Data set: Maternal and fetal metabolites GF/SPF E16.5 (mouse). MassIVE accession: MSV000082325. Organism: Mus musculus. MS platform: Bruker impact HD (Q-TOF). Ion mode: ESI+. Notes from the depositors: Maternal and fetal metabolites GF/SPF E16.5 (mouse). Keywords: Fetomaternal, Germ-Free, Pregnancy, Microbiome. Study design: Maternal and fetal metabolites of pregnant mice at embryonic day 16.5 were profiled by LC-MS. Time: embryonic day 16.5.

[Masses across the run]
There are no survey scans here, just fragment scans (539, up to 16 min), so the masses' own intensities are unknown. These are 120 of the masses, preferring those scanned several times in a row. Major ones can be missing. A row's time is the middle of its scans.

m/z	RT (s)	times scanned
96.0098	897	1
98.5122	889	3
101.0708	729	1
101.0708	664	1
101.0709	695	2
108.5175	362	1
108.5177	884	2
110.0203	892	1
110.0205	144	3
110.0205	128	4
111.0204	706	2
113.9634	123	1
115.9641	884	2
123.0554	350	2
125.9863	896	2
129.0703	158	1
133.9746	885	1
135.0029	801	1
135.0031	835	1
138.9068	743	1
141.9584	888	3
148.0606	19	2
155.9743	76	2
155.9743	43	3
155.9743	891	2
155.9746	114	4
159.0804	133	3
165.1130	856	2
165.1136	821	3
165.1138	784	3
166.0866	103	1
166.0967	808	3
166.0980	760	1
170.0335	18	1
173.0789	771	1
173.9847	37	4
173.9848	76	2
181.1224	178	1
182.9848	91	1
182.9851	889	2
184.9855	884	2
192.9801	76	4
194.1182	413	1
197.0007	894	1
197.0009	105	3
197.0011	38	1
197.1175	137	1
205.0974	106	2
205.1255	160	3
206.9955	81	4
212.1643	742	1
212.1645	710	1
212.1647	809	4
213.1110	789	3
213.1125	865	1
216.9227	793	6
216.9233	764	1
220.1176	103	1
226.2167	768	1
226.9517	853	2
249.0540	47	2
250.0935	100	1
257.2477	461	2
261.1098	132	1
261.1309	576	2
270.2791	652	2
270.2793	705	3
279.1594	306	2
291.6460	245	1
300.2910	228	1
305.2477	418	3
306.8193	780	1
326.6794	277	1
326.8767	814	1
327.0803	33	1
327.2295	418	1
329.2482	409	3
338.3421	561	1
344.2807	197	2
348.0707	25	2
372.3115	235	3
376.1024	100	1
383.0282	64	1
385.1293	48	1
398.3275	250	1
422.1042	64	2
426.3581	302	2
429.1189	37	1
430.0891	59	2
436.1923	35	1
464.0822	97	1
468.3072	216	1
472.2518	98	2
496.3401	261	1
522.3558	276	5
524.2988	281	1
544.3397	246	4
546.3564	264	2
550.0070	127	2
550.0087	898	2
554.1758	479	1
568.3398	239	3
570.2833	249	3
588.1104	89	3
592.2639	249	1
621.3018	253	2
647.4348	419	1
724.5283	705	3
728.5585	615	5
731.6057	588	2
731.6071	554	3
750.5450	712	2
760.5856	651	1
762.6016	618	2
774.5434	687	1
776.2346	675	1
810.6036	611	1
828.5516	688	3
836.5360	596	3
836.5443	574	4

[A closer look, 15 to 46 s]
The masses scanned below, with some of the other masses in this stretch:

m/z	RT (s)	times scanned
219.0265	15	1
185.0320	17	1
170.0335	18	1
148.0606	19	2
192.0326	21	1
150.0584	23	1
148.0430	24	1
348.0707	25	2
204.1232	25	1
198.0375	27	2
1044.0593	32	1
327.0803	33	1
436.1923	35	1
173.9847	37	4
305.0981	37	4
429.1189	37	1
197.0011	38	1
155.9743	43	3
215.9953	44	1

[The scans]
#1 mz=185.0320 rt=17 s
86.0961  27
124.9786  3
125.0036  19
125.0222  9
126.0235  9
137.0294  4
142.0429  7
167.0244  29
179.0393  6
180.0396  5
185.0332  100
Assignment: Losses from the precursor: CH4S to 137.0294.

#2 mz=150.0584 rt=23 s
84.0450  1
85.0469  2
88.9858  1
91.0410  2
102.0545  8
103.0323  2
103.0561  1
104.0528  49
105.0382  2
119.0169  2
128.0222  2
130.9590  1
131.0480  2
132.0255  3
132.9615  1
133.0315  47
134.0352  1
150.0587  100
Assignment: [M+H]+ of C5H11NO2S, probably Methionine, CSCCC(N)C(=O)O. Likely class: Carboxylic acids and derivatives.
Candidates for C5H11NO2S [M+H]+, with the chance of each:
  Methionine, CSCCC(N)C(=O)O: 0.89
  other: 0.11
Peak assignments:
  102.0545 C4H8NO2+ (CH4S lost)
  104.0528 C4H10NS+ (CH2O2 lost)
  133.0315 C5H9O2S+ (NH3 lost)
  150.0587 C5H12NO2S+ precursor

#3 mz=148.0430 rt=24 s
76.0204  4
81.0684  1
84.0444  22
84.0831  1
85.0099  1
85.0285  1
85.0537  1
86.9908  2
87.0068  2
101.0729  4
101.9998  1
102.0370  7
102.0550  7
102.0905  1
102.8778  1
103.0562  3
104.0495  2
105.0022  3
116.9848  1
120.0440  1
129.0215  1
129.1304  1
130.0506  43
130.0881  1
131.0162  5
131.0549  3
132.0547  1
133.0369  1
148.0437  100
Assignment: Tentative composition C5H10NO2S+. The call may need more than this one scan.

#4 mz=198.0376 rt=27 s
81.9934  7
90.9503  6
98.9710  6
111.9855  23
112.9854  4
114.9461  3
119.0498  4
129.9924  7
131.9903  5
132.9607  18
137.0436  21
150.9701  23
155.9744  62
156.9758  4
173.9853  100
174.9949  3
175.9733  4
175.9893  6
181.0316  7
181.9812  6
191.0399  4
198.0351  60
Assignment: Likely inorganic or metal-containing ion.

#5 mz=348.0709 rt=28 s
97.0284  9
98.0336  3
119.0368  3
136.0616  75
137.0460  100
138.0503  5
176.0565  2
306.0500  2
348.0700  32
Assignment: [M+H]+ of C10H14N5O7P, probably adenosine 5'-monophosphate, Nc1ncnc2c1ncn2C1OC(COP(=O)(O)O)C(O)C1O.
Candidates for C10H14N5O7P [M+H]+, with the chance of each:
  adenosine 5'-monophosphate, Nc1ncnc2c1ncn2C1OC(COP(=O)(O)O)C(O)C1O: 0.71
  2'-Adenylic acid, Nc1ncnc2c1ncn2C1OC(CO)C(O)C1OP(=O)(O)O: 0.04
  3'-AMP, Nc1ncnc2c1ncn2C1OC(CO)C(OP(=O)(O)O)C1O: 0.03
  other: 0.22
Peak assignments:
  97.0284 C5H5O2+
  136.0616 C5H6N5+ protonated adenine
  348.0700 C10H15N5O7P+ precursor

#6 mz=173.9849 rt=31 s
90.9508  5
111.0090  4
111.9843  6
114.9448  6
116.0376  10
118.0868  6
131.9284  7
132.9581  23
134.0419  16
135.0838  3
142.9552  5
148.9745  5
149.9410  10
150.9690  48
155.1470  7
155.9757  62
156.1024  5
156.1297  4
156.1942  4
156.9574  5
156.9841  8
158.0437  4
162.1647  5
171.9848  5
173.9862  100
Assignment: Likely inorganic or metal-containing ion.

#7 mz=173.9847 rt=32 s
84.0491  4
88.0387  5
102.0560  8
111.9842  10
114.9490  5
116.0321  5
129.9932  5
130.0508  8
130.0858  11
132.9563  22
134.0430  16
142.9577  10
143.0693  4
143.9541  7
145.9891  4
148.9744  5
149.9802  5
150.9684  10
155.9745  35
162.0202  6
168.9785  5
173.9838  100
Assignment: Tentative composition C5H4NO4S+. This scan alone may not settle the call.

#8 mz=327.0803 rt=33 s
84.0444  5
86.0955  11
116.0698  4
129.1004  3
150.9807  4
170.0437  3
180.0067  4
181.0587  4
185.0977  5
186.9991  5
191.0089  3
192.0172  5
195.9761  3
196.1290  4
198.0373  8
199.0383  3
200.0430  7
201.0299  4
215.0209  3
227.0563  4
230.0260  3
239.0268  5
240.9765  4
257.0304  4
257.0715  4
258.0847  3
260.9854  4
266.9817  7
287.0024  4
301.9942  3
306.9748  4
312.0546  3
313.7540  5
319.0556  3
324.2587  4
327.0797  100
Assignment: Ion formula C11H16N2NaO8+; adduct and structure open. Another ion of the same compound would help confirm this.

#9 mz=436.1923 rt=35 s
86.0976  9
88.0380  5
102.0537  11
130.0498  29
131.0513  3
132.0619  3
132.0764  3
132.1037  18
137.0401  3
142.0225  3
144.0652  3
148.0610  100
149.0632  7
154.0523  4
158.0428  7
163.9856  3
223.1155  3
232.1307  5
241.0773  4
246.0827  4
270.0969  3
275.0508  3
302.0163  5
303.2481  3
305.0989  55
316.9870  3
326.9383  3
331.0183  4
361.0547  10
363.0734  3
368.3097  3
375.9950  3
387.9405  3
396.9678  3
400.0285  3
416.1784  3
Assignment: Low-mass fragments fit 130.0498 C5H8NO3+, 102.0537 C4H8NO2+, 88.0380 C3H6NO2+.

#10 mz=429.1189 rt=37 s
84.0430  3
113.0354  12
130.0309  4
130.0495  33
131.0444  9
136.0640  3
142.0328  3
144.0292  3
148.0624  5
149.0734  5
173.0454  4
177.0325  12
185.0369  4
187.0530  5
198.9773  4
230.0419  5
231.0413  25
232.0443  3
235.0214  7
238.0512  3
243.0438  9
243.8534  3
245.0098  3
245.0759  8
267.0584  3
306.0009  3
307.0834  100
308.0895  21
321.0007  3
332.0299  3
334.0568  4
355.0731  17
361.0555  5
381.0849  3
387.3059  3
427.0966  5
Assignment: Low-mass fragments fit 130.0495 C5H8NO3+.

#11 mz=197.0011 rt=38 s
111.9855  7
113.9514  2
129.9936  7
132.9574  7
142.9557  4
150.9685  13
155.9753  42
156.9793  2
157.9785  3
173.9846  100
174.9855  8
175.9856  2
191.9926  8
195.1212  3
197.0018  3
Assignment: Likely inorganic or metal-containing ion.

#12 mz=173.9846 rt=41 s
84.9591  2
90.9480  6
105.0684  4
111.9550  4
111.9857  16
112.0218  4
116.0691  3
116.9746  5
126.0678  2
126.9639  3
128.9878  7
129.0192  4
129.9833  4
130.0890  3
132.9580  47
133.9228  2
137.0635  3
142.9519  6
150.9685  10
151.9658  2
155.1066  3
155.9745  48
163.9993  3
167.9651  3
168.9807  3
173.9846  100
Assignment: Likely inorganic or metal-containing ion.

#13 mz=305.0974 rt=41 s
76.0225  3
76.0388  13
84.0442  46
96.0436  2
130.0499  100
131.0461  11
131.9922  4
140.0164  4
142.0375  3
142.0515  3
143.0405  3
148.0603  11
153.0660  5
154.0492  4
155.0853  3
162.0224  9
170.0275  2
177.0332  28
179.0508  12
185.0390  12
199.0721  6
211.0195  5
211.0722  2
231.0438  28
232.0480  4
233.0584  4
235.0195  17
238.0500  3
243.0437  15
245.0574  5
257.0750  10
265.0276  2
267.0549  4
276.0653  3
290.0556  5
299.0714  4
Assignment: C11H17N2O8+; most likely C11H16N2O8 as [M+H]+. No structure assigned.
Candidates for C11H16N2O8 [M+H]+, with the chance of each:
  spaglumic acid, CC(=O)NC(CC(=O)O)C(=O)NC(CCC(=O)O)C(=O)O: 0.13
  CC(=O)NC(CC(=O)NC(CCC(=O)O)C(=O)O)C(=O)O: 0.08
  other: 0.79
Peak assignments:
  76.0388 C2H6NO2+
  84.0442 C4H6NO+
  130.0499 C5H8NO3+
  148.0603 C5H10NO4+
  153.0660 C7H9N2O2+
  185.0390 C3H9N2O7+
  199.0721 C8H11N2O4+
  211.0195 C4H7N2O8+ (C7H10 lost)
  235.0195 C6H7N2O8+ (C5H10 lost)
  257.0750 C10H13N2O6+ (CH4O2 lost)

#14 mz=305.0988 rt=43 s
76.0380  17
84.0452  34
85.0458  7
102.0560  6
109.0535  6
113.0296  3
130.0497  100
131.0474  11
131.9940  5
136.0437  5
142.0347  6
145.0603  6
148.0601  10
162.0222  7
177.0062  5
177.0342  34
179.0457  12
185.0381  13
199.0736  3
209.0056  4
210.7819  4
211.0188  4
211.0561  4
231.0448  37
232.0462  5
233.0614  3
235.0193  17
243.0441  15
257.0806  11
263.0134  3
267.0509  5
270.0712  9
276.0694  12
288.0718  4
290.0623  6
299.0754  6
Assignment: C11H17N2O8+; most likely C11H16N2O8 as [M+H]+. No structure assigned.
Candidates for C11H16N2O8 [M+H]+, with the chance of each:
  spaglumic acid, CC(=O)NC(CC(=O)O)C(=O)NC(CCC(=O)O)C(=O)O: 0.13
  CC(=O)NC(CC(=O)NC(CCC(=O)O)C(=O)O)C(=O)O: 0.08
  other: 0.79
Peak assignments:
  76.0380 C2H6NO2+
  84.0452 C4H6NO+
  130.0497 C5H8NO3+
  142.0347 C2H8NO6+
  145.0603 C5H9N2O3+
  148.0601 C5H10NO4+
  179.0457 C8H7N2O3+
  211.0188 C4H7N2O8+ (C7H10 lost)
  235.0193 C6H7N2O8+ (C5H10 lost)
  276.0694 C10H14NO8+ (CH3N lost)

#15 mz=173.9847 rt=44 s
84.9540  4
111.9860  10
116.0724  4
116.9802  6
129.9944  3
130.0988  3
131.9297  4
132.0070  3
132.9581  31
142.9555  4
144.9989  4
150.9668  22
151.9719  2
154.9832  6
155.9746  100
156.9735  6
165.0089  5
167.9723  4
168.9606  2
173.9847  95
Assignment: Likely inorganic or metal-containing ion.

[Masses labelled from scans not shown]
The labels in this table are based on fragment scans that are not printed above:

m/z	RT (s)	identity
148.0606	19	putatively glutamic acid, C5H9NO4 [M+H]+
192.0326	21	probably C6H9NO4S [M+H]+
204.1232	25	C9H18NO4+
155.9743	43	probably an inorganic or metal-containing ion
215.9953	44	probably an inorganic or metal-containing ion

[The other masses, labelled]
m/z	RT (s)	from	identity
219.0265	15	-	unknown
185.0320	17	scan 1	unknown
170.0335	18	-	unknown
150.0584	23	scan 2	likely Methionine, C5H11NO2S [M+H]+
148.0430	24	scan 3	tentatively C5H10NO2S+
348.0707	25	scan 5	likely adenosine 5'-monophosphate, C10H14N5O7P [M+H]+
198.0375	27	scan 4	probably an inorganic or metal-containing ion
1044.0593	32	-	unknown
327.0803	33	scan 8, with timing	probably [M+Na]+ of the molecule that gives 305.0981 (C11H16N2O8)
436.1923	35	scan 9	unknown
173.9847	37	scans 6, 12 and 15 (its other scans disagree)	probably an inorganic or metal-containing ion
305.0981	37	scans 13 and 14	probably C11H16N2O8 [M+H]+
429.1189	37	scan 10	unknown
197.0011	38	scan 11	probably an inorganic or metal-containing ion

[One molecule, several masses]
- At 37 s, 2 masses probably come from one molecule, C11H16N2O8: 305.0981 [M+H]+ and 327.0803 [M+Na]+.